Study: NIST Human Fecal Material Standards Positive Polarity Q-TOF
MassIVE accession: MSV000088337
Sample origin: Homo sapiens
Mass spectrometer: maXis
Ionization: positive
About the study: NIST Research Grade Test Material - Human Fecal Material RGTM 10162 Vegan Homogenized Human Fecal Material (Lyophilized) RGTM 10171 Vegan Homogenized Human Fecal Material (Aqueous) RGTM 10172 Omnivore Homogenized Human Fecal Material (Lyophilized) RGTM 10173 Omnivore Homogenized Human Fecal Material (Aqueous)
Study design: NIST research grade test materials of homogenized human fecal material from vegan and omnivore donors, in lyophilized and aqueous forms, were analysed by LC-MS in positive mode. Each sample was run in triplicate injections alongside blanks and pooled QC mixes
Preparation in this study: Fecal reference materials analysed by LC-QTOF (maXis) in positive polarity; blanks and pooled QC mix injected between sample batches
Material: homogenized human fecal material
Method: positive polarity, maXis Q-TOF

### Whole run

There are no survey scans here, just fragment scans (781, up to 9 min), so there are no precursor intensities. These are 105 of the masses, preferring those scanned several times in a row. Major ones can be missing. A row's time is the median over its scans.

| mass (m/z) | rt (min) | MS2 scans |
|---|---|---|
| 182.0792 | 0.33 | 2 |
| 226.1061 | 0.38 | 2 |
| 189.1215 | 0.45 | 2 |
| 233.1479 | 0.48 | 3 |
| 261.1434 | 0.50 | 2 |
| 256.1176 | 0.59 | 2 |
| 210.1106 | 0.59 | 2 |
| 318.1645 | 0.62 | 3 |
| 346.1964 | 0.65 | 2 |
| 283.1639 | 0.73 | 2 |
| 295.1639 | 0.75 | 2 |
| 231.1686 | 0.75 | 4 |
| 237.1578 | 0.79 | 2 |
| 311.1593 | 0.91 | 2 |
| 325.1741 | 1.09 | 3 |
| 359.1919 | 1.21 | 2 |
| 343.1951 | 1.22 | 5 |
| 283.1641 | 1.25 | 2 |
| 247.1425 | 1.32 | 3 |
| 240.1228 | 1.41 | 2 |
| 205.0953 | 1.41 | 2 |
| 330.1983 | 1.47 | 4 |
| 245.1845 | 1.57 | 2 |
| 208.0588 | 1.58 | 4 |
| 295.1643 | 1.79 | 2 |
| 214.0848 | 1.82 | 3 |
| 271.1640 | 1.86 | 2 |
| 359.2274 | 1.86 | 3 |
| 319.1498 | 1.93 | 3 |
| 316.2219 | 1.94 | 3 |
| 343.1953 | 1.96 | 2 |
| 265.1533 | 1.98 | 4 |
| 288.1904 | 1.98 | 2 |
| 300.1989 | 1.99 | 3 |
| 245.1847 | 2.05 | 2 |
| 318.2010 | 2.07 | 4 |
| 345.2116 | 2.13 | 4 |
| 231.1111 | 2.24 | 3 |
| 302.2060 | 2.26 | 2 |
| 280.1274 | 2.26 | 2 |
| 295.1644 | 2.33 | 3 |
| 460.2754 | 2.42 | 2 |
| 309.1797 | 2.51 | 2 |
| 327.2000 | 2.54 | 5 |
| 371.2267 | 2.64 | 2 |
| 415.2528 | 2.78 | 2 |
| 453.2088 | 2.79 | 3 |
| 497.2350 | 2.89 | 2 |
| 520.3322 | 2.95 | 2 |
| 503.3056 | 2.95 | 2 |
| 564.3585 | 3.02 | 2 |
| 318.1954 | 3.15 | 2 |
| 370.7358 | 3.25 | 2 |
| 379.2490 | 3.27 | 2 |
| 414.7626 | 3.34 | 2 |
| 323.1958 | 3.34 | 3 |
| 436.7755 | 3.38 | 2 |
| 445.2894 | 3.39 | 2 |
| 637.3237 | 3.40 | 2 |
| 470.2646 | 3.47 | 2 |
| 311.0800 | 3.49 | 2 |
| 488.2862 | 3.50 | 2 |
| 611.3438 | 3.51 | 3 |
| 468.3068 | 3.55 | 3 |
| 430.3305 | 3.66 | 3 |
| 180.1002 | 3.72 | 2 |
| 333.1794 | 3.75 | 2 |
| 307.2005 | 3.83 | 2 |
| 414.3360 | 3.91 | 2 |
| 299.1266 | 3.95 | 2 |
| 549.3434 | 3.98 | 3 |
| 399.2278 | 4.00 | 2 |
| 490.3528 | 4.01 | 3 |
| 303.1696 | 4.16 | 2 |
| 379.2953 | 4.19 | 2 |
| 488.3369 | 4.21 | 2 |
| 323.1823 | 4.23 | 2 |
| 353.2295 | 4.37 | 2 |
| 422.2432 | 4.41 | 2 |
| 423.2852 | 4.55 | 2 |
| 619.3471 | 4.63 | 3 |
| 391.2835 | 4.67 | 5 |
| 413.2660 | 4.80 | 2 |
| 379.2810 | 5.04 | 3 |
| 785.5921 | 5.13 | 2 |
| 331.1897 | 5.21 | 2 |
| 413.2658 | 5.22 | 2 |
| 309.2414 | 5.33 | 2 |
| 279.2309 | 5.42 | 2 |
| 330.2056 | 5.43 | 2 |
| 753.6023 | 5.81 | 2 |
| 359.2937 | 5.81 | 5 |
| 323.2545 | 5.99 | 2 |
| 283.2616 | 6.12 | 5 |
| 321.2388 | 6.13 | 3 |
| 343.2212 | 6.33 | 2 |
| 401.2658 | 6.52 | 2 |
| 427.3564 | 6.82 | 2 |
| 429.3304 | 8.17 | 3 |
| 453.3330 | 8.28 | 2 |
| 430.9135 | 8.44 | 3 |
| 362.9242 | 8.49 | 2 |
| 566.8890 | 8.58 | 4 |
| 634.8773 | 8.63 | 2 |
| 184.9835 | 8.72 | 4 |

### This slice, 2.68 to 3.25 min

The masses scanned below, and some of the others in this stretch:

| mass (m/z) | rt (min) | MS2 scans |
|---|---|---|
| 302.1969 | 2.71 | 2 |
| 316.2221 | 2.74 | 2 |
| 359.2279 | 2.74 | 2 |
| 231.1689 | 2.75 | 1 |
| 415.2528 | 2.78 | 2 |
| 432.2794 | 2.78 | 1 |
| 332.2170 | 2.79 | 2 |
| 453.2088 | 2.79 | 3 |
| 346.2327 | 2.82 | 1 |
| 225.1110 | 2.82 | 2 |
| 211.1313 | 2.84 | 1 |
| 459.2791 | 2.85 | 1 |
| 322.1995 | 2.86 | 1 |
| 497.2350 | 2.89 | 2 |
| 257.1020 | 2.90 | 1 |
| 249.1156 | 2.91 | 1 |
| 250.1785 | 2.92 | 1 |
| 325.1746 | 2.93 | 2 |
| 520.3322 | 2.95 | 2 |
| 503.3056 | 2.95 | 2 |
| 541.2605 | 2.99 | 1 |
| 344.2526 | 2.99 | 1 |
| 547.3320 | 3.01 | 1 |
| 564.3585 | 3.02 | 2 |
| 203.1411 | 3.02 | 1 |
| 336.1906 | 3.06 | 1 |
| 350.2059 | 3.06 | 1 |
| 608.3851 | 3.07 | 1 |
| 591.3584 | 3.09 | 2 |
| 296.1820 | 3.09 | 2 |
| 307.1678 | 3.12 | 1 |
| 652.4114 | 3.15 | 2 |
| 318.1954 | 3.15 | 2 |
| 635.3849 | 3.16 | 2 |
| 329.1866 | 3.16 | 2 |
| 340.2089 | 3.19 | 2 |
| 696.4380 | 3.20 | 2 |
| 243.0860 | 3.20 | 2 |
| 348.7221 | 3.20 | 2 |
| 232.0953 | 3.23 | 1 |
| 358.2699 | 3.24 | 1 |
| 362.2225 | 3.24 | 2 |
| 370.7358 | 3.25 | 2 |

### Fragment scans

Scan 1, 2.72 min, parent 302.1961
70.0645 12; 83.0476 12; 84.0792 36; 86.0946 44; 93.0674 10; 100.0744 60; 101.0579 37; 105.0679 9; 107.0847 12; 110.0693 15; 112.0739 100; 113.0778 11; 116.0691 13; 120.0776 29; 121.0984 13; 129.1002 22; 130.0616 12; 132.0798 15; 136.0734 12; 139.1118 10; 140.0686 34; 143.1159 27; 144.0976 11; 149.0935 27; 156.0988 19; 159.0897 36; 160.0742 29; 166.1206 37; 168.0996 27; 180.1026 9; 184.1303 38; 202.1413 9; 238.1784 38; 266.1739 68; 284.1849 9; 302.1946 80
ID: C15H28NO5+; most likely C15H27NO5 as [M+H]+. No structure assigned. This scan alone may not settle the call. Confidence 0.75.
Annotated peaks: 70.0645 = C4H8N+; 83.0476 = C5H7O+; 84.0792 = C5H10N+; 86.0946 = C5H12N+; 93.0674 = C7H9+; 100.0744 = C5H10NO+; 101.0579 = C5H9O2+; 105.0679 = C8H9+; 107.0847 = C8H11+; 112.0739 = C6H10NO+; 116.0691 = C5H10NO2+; 121.0984 = C9H13+; 132.0798 = C9H10N+; 136.0734 = C8H10NO+; 139.1118 = C9H15O+; 140.0686 = C7H10NO2+; 149.0935 = C10H13O+; 156.0988 = C8H14NO2+; 160.0742 = C10H10NO+; 166.1206 = C10H16NO+; 168.0996 = C9H14NO2+; 184.1303 = C10H18NO2+; 202.1413 = C10H20NO3+; 238.1784 = C14H24NO2+ (loss of CH2O2 + H2O); 266.1739 = C15H24NO3+ (loss of 2 H2O); 284.1849 = C15H26NO4+ (loss of H2O); 302.1946 = C15H28NO5+ (precursor)

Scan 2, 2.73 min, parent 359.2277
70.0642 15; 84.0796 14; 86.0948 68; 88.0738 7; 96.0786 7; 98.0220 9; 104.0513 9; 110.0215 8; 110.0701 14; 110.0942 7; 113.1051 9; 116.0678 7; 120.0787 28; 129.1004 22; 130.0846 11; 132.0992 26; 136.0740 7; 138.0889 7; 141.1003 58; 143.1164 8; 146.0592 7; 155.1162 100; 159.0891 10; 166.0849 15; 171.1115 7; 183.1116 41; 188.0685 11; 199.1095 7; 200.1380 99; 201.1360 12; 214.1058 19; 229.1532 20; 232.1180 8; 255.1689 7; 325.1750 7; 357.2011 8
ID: C16H31N4O5+; most likely C16H30N4O5 as [M+H]+. No structure assigned. Confidence 0.94. Class: Polypeptides.
Annotated peaks: 70.0642 = C4H8N+; 84.0796 = C5H10N+; 86.0948 = C5H12N+; 88.0738 = C4H10NO+; 96.0786 = C6H10N+; 98.0220 = C4H4NO2+; 110.0215 = C5H4NO2+; 110.0701 = C5H8N3+; 110.0942 = C7H12N+; 113.1051 = C6H13N2+; 120.0787 = C8H10N+; 129.1004 = C6H13N2O+; 130.0846 = C6H12NO2+; 136.0740 = C8H10NO+; 138.0889 = C8H12NO+; 141.1003 = C7H13N2O+; 143.1164 = C7H15N2O+; 146.0592 = C9H8NO+; 155.1162 = C8H15N2O+; 159.0891 = C10H11N2+; 166.0849 = C9H12NO2+; 171.1115 = C8H15N2O2+; 183.1116 = C9H15N2O2+; 188.0685 = C11H10NO2+; 199.1095 = C14H15O+; 200.1380 = C9H18N3O2+; 201.1360 = C13H17N2+; 214.1058 = C10H16NO4+; 229.1532 = C11H21N2O3+; 255.1689 = C13H23N2O3+

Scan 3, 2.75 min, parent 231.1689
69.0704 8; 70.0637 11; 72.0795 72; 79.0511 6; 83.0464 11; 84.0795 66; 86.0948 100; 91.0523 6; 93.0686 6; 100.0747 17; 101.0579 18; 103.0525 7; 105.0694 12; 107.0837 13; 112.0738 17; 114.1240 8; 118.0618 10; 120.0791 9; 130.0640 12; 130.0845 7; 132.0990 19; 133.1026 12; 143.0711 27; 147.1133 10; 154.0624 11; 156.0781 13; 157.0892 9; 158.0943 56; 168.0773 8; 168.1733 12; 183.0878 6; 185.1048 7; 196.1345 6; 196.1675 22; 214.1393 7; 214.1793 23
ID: C11H23N2O3+; most likely C11H22N2O3 as [M+H]+. No structure assigned. Confidence 0.72. Class: Carboxylic acids and derivatives. This scan alone may not settle the call.
Annotated peaks: 69.0704 = C5H9+; 70.0637 = C4H8N+; 72.0795 = C4H10N+; 84.0795 = C5H10N+; 86.0948 = C5H12N+; 91.0523 = C7H7+; 93.0686 = C7H9+; 100.0747 = C5H10NO+; 101.0579 = C5H9O2+; 103.0525 = C8H7+; 105.0694 = C8H9+; 107.0837 = C8H11+; 112.0738 = C6H10NO+; 120.0791 = C8H10N+; 130.0845 = C6H12NO2+; 132.0990 = C6H14NO2+ (loss of C5H9NO)
Possible structures for C11H22N2O3 [M+H]+ (probability): Valylleucine, CC(C)CC(NC(=O)C(N)C(C)C)C(=O)O, p=0.07; Leucylvaline, CC(C)CC(N)C(=O)NC(C(=O)O)C(C)C, p=0.03; none of these, p=0.90

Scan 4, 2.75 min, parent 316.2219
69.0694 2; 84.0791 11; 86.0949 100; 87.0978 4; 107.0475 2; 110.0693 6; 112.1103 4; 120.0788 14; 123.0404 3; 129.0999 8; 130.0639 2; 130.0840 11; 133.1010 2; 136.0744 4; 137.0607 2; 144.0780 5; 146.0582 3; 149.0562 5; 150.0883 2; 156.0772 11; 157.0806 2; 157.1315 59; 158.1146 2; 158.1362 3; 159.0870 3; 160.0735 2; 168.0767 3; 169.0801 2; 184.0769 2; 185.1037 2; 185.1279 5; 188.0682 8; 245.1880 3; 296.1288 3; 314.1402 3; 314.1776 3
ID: [M+H]+ of C15H29N3O4; a weak lead is Ala-Leu-Ile, CCC(C)C(NC(=O)C(CC(C)C)NC(=O)C(C)N)C(=O)O or something close to it. Confidence 0.50.
Annotated peaks: 84.0791 = C5H10N+; 86.0949 = C5H12N+; 110.0693 = C5H8N3+; 120.0788 = C8H10N+; 129.0999 = C6H13N2O+; 130.0840 = C6H12NO2+; 136.0744 = C8H10NO+; 144.0780 = C10H10N+; 157.1315 = C8H17N2O+; 185.1279 = C9H17N2O2+

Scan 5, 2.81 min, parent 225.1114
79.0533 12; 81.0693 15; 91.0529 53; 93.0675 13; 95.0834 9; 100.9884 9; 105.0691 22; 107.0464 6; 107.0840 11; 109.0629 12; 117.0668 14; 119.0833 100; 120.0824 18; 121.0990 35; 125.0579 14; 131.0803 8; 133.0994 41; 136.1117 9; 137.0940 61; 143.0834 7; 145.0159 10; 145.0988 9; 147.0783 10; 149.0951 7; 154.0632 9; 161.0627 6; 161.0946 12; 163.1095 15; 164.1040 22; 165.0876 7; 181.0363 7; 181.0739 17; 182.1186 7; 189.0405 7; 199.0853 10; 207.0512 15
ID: Tentative formulas, best first: C12H17O4+, score 0.74. Top candidate: [M+H]+ of C12H16O4. Assuming C12H17O4+: peaks explained: 163.1095 C11H15O+, 161.0946 C11H13O+, 149.0951 C10H13O+, 147.0783 C10H11O+, 145.0988 C11H13+, 143.0834 C11H11+, 137.0940 C9H13O+, 133.0994 C10H13+, 125.0579 C7H9O2+, 121.0990 C9H13+, 119.0833 C9H11+, 109.0629 C7H9O+, 107.0840 C8H11+, 107.0464 C7H7O+, 105.0691 C8H9+, 95.0834 C7H11+, 93.0675 C7H9+, 91.0529 C7H7+, 81.0693 C6H9+, 79.0533 C6H7+. Losses from the precursor: CH2O2 + H2O to 161.0946, C5H8O4 to 93.0675, C6H10O4 to 79.0533.

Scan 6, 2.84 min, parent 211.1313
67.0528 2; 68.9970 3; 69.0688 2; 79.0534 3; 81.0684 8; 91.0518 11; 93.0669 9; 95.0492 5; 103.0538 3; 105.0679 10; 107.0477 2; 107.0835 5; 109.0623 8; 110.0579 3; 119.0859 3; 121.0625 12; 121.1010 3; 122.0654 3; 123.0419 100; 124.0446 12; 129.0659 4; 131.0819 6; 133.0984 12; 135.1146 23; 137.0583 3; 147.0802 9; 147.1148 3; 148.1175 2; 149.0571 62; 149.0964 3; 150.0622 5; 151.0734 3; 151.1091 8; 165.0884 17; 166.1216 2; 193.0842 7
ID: C12H19O3+; most likely C12H18O3 as [M+H]+. No structure assigned. Confidence 0.91.
Annotated peaks: 81.0684 = C6H9+; 91.0518 = C7H7+; 95.0492 = C6H7O+; 105.0679 = C8H9+; 107.0835 = C8H11+; 109.0623 = C7H9O+; 121.0625 = C8H9O+ (loss of C4H10O2); 123.0419 = C7H7O2+ (loss of C5H12O); 133.0984 = C10H13+ (loss of C2H6O3); 135.1146 = C10H15+ (loss of C2H4O3); 147.0802 = C10H11O+; 149.0571 = C9H9O2+; 151.1091 = C10H15O+ (loss of C2H4O2); 165.0884 = C10H13O2+ (loss of C2H6O)

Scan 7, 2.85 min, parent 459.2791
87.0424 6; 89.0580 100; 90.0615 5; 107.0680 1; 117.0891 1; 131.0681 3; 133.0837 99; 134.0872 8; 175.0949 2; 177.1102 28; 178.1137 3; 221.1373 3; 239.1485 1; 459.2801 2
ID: [M+H]+ of C20H42O11. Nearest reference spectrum decaethylene glycol, C(CO)OCCOCCOCCOCCOCCOCCOCCOCCOCCO; the fit is partial, so an isomer is as likely. Belongs to Organic oxygen compounds / Organooxygen compounds.
Annotated peaks: 87.0424 = C4H7O2+; 89.0580 = C4H9O2+; 107.0680 = C4H11O3+; 117.0891 = C6H13O2+; 131.0681 = C6H11O3+; 133.0837 = C6H13O3+; 175.0949 = C8H15O4+; 177.1102 = C8H17O4+; 221.1373 = C10H21O5+; 239.1485 = C10H23O6+; 459.2801 = C20H43O11+ (precursor)

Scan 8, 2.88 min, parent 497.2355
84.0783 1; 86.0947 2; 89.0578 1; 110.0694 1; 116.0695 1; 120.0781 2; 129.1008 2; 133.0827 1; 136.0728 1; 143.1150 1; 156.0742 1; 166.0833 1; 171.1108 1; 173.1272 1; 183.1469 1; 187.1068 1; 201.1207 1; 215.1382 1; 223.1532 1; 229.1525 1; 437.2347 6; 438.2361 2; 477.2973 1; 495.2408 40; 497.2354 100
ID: Appears at about the same time as scan 7, and the two masses fit one molecule, C20H42O11, as [M+H]+ there and [M+K]+ here. The ion is then C20H42KO11+.

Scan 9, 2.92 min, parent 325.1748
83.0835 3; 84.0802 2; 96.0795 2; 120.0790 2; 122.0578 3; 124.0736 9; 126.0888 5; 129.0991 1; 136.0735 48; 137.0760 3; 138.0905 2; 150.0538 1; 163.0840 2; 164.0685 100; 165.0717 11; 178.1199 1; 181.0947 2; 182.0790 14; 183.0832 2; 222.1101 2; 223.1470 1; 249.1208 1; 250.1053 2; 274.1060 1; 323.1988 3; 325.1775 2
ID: Ion formula probably C16H25N2O5+. This spectrum alone may not be enough to confirm it. Confidence 0.69.
Annotated peaks: 124.0736 = C7H10NO+; 126.0888 = C7H12NO+; 136.0735 = C8H10NO+; 164.0685 = C9H10NO2+; 182.0790 = C9H12NO3+

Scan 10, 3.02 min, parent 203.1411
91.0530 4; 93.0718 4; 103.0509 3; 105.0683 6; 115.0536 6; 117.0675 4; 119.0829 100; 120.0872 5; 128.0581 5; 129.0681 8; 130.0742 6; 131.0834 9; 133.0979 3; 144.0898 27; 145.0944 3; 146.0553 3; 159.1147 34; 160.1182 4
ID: Ion formula C14H19O+; adduct and structure open. Confidence 0.99.
Annotated peaks: 105.0683 = C8H9+ (loss of C6H10O); 115.0536 = C9H7+ (loss of C5H12O); 119.0829 = C9H11+ (loss of C5H8O); 129.0681 = C10H9+ (loss of C4H10O); 131.0834 = C10H11+ (loss of C4H8O); 159.1147 = C12H15+ (loss of C2H4O)

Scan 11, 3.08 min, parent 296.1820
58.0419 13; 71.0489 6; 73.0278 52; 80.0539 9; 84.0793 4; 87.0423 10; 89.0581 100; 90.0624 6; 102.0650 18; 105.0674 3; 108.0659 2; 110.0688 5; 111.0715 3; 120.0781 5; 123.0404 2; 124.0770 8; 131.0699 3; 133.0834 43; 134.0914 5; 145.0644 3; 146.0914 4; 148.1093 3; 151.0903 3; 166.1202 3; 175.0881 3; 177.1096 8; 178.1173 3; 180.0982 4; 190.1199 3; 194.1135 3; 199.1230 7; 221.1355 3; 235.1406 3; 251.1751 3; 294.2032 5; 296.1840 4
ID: Tentative formulas, best first: C16H26NO4+, score 0.17. Low-mass fragments fit 89.0581 C4H9O2+, 87.0423 C4H7O2+, 73.0278 C3H5O2+.

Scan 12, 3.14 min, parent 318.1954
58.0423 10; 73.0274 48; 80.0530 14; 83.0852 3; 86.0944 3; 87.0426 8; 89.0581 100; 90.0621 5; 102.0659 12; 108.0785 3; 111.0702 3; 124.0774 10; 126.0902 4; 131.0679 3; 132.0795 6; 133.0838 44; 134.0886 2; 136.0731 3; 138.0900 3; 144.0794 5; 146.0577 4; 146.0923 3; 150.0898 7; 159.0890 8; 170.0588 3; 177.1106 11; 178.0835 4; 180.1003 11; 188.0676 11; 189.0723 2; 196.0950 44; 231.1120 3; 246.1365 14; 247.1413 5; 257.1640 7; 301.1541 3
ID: Low-mass fragments fit 144.0794 C10H10N+, 132.0795 C9H10N+, 89.0581 C4H9O2+, 87.0426 C4H7O2+, 73.0274 C3H5O2+.

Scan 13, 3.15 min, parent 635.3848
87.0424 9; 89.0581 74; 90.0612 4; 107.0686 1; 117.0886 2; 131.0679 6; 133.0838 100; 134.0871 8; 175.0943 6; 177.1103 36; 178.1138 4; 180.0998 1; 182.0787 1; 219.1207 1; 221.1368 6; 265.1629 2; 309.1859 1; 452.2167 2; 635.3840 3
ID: Ion formula C28H59O15+; adduct and structure open. Confidence 1.00. Class: Organooxygen compounds.
Annotated peaks: 87.0424 = C4H7O2+; 89.0581 = C4H9O2+; 131.0679 = C6H11O3+; 133.0838 = C6H13O3+; 175.0943 = C8H15O4+; 177.1103 = C8H17O4+; 221.1368 = C10H21O5+; 635.3840 = C28H59O15+ (precursor)

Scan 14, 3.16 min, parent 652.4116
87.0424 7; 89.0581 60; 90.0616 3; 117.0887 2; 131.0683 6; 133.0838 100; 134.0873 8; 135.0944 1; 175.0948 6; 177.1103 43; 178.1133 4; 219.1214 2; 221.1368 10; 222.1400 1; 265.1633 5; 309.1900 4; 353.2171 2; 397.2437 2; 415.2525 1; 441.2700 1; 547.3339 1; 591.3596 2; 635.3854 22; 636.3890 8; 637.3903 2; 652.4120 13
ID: Level 3: C28H58O15 | [M+NH4]+ | HO-PEG14-OH or isomer | OCCOCCOCCOCCOCCOCCOCCOCCOCCOCCOCCOCCOCCOCCO.
Annotated peaks: 87.0424 = C4H7O2+; 89.0581 = C4H9O2+; 117.0887 = C6H13O2+; 131.0683 = C6H11O3+; 133.0838 = C6H13O3+; 175.0948 = C8H15O4+; 177.1103 = C8H17O4+; 221.1368 = C10H21O5+; 652.4120 = C28H62NO15+ (precursor)

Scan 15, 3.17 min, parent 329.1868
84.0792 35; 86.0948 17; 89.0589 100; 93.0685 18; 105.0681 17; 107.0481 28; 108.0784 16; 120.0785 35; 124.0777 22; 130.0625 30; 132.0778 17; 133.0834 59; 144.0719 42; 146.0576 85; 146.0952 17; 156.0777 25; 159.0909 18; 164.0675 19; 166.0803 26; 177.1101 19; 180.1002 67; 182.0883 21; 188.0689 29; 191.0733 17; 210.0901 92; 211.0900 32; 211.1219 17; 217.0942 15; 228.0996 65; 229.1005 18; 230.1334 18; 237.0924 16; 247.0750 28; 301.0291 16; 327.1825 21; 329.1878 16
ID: Low-mass fragments fit 146.0952 C10H12N+, 89.0589 C4H9O2+, 86.0948 C5H12N+, 84.0792 C5H10N+.

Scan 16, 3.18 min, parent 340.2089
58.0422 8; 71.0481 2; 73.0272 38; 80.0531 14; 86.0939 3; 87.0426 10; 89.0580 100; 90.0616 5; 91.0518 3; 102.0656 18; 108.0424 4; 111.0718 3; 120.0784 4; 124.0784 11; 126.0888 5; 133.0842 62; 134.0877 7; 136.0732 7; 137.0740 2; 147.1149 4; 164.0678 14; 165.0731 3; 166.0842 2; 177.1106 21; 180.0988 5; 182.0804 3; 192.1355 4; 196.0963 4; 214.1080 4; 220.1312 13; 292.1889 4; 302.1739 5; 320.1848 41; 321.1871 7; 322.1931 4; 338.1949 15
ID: Tentative formulas, best first: C18H30NO5+, score 0.34. Low-mass fragments fit 89.0580 C4H9O2+, 87.0426 C4H7O2+, 73.0272 C3H5O2+.

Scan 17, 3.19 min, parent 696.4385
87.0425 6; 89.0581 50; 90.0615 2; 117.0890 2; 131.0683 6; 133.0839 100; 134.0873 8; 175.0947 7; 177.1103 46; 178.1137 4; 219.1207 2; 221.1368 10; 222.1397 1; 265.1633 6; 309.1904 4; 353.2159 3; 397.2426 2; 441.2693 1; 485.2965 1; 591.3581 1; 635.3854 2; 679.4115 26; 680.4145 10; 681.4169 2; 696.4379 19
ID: [M+NH4]+ of C30H62O16; a weak lead is HO-PEG15-OH, OCCOCCOCCOCCOCCOCCOCCOCCOCCOCCOCCOCCOCCOCCOCCO or something close to it. This ion alone may not settle the call. Confidence 0.51.
Annotated peaks: 87.0425 = C4H7O2+; 89.0581 = C4H9O2+; 131.0683 = C6H11O3+; 133.0839 = C6H13O3+; 175.0947 = C8H15O4+; 177.1103 = C8H17O4+; 221.1368 = C10H21O5+; 265.1633 = C12H25O6+; 696.4379 = C30H66NO16+ (precursor)

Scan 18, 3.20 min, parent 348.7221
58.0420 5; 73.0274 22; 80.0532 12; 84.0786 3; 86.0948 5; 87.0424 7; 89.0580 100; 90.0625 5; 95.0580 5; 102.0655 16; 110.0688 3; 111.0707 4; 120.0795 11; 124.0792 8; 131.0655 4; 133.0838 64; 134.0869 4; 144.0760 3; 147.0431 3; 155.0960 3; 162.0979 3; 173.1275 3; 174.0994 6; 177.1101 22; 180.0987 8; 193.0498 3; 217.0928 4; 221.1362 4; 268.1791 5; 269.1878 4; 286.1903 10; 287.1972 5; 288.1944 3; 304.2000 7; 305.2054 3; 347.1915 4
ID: Low-mass fragments fit 120.0795 C8H10N+, 89.0580 C4H9O2+, 87.0424 C4H7O2+, 86.0948 C5H12N+, 73.0274 C3H5O2+.

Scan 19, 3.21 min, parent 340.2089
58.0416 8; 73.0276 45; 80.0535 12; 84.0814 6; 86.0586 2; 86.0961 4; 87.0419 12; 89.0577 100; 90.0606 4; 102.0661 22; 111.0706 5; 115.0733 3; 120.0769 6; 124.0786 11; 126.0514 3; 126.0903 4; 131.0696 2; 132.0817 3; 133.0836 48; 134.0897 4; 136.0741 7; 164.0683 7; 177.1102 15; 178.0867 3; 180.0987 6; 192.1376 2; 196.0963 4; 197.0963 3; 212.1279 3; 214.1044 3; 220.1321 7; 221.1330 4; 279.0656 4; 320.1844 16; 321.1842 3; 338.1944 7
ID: Tentative formulas, best first: C18H30NO5+, score 0.35. Low-mass fragments fit 89.0577 C4H9O2+, 87.0419 C4H7O2+, 84.0814 C5H10N+, 73.0276 C3H5O2+.

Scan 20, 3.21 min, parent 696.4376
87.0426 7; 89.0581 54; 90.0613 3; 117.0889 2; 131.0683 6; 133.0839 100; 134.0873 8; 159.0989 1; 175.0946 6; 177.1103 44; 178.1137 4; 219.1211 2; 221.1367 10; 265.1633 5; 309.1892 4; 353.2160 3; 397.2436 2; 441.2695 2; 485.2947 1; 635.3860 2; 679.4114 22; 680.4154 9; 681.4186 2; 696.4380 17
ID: [M+NH4]+ of C30H62O16, probably HO-PEG15-OH, OCCOCCOCCOCCOCCOCCOCCOCCOCCOCCOCCOCCOCCOCCOCCO. Confidence 0.76.
Annotated peaks: 87.0426 = C4H7O2+; 89.0581 = C4H9O2+ (*CCOCCO); 131.0683 = C6H11O3+; 133.0839 = C6H13O3+ (*CCOCCOCCO); 175.0946 = C8H15O4+; 177.1103 = C8H17O4+ (*CCOCCOCCOCCO); 221.1367 = C10H21O5+ (*CCOCCOCCOCCOCCO); 265.1633 = C12H25O6+ (*CCOCCOCCOCCOCCOCCO); 309.1892 = C14H29O7+ (*CCOCCOCCOCCOCCOCCOCCO); 696.4380 = C30H66NO16+ (precursor)
Possible structures for C30H62O16 [M+NH4]+ (probability): HO-PEG15-OH, OCCOCCOCCOCCOCCOCCOCCOCCOCCOCCOCCOCCOCCOCCOCCO, p=0.76; none of these, p=0.24

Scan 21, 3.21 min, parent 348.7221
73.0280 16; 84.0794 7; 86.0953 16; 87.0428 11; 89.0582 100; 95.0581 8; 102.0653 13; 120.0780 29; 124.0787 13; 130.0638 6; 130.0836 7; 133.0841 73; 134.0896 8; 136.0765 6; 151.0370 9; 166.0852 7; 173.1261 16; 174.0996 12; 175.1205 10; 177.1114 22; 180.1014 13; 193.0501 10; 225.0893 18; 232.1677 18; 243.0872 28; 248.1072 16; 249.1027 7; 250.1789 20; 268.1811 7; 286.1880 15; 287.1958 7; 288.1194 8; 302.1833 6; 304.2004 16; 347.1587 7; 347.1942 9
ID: Low-mass fragments fit 130.0638 C9H8N+, 89.0582 C4H9O2+, 87.0428 C4H7O2+, 86.0953 C5H12N+, 84.0794 C5H10N+, 73.0280 C3H5O2+.

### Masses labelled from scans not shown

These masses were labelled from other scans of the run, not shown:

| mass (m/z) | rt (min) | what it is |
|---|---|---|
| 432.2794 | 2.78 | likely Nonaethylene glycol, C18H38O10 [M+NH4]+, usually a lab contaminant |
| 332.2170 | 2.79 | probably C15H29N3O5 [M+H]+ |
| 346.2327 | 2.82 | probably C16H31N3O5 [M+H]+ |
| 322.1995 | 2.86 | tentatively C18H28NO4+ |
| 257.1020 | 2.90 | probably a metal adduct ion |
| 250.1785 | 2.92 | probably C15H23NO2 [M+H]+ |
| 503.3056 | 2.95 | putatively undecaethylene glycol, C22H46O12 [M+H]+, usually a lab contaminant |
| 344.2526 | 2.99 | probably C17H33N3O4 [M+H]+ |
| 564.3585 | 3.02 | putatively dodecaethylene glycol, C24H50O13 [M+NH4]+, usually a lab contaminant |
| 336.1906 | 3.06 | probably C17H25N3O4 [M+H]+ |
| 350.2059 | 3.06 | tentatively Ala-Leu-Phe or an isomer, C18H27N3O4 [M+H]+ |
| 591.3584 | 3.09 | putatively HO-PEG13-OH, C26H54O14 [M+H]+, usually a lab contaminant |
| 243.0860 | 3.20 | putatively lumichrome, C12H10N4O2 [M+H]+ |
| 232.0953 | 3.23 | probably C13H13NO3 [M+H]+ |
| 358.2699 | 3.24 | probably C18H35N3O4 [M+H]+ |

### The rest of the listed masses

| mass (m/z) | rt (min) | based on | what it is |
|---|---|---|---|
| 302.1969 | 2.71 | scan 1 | probably C15H27NO5 [M+H]+ |
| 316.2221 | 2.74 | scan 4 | tentatively Ala-Leu-Ile or an isomer, C15H29N3O4 [M+H]+ |
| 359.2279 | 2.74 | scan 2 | probably C16H30N4O5 [M+H]+ |
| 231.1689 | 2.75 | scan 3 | probably C11H22N2O3 [M+H]+ |
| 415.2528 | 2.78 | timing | probably [M+H]+ of the molecule that gives 432.2794 (likely Nonaethylene glycol), usually a lab contaminant |
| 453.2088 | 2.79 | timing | probably [M+K]+ of the molecule that gives 432.2794 (likely Nonaethylene glycol), usually a lab contaminant |
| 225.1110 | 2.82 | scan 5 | unlabelled |
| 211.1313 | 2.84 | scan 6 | probably C12H18O3 [M+H]+ |
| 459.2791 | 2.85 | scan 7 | tentatively decaethylene glycol or an isomer, C20H42O11 [M+H]+, usually a lab contaminant |
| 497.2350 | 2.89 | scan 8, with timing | probably [M+K]+ of the molecule that gives 459.2791 (tentatively decaethylene glycol or an isomer), usually a lab contaminant |
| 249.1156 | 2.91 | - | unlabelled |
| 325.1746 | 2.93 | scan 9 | tentatively C16H25N2O5+ |
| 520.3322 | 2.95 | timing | probably [M+NH4]+ of the molecule that gives 503.3056 (putatively undecaethylene glycol), usually a lab contaminant |
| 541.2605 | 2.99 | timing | probably [M+K]+ of the molecule that gives 503.3056 (putatively undecaethylene glycol), usually a lab contaminant |
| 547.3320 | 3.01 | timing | probably [M+H]+ of the molecule that gives 564.3585 (putatively dodecaethylene glycol), usually a lab contaminant |
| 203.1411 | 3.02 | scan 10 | C14H19O+ |
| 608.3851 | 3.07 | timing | probably [M+NH4]+ of the molecule that gives 591.3584 (putatively HO-PEG13-OH), usually a lab contaminant |
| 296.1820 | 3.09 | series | probably an ethoxylated polymer, one of a series with steps of C2H4O |
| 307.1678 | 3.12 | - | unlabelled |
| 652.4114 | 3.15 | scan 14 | tentatively HO-PEG14-OH or an isomer, C28H58O15 [M+NH4]+, usually a lab contaminant |
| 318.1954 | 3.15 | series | probably an ethoxylated polymer, one of a series with steps of C2H4O |
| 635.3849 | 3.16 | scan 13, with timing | probably [M+H]+ of the molecule that gives 652.4114 (tentatively HO-PEG14-OH or an isomer), usually a lab contaminant |
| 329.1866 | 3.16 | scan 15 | unlabelled |
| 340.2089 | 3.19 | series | probably an ethoxylated polymer, one of a series with steps of C2H4O |
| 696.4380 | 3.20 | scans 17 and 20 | likely HO-PEG15-OH, C30H62O16 [M+NH4]+, usually a lab contaminant |
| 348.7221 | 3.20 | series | probably an ethoxylated polymer, one of a series with steps of C2H4O |
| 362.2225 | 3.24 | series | probably an ethoxylated polymer, one of a series with steps of C2H4O |
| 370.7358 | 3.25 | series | probably an ethoxylated polymer, one of a series with steps of C2H4O |

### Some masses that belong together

- At 2.78 min, 3 masses probably come from one molecule, likely Nonaethylene glycol (C18H38O10), usually a lab contaminant: 432.2794 [M+NH4]+, 415.2528 [M+H]+ and 453.2088 [M+K]+.
- At 2.85 min, 2 masses probably come from one molecule, tentatively decaethylene glycol or an isomer (C20H42O11), usually a lab contaminant: 459.2791 [M+H]+ and 497.2350 [M+K]+.
- At 2.95 min, 3 masses probably come from one molecule, putatively undecaethylene glycol (C22H46O12), usually a lab contaminant: 503.3056 [M+H]+, 520.3322 [M+NH4]+ and 541.2605 [M+K]+.
- At 3.02 min, 2 masses probably come from one molecule, putatively dodecaethylene glycol (C24H50O13), usually a lab contaminant: 564.3585 [M+NH4]+ and 547.3320 [M+H]+.
- At 3.09 min, 2 masses probably come from one molecule, putatively HO-PEG13-OH (C26H54O14), usually a lab contaminant: 591.3584 [M+H]+ and 608.3851 [M+NH4]+.
- At 3.15 min, 2 masses probably come from one molecule, tentatively HO-PEG14-OH or an isomer (C28H58O15), usually a lab contaminant: 652.4114 [M+NH4]+ and 635.3849 [M+H]+.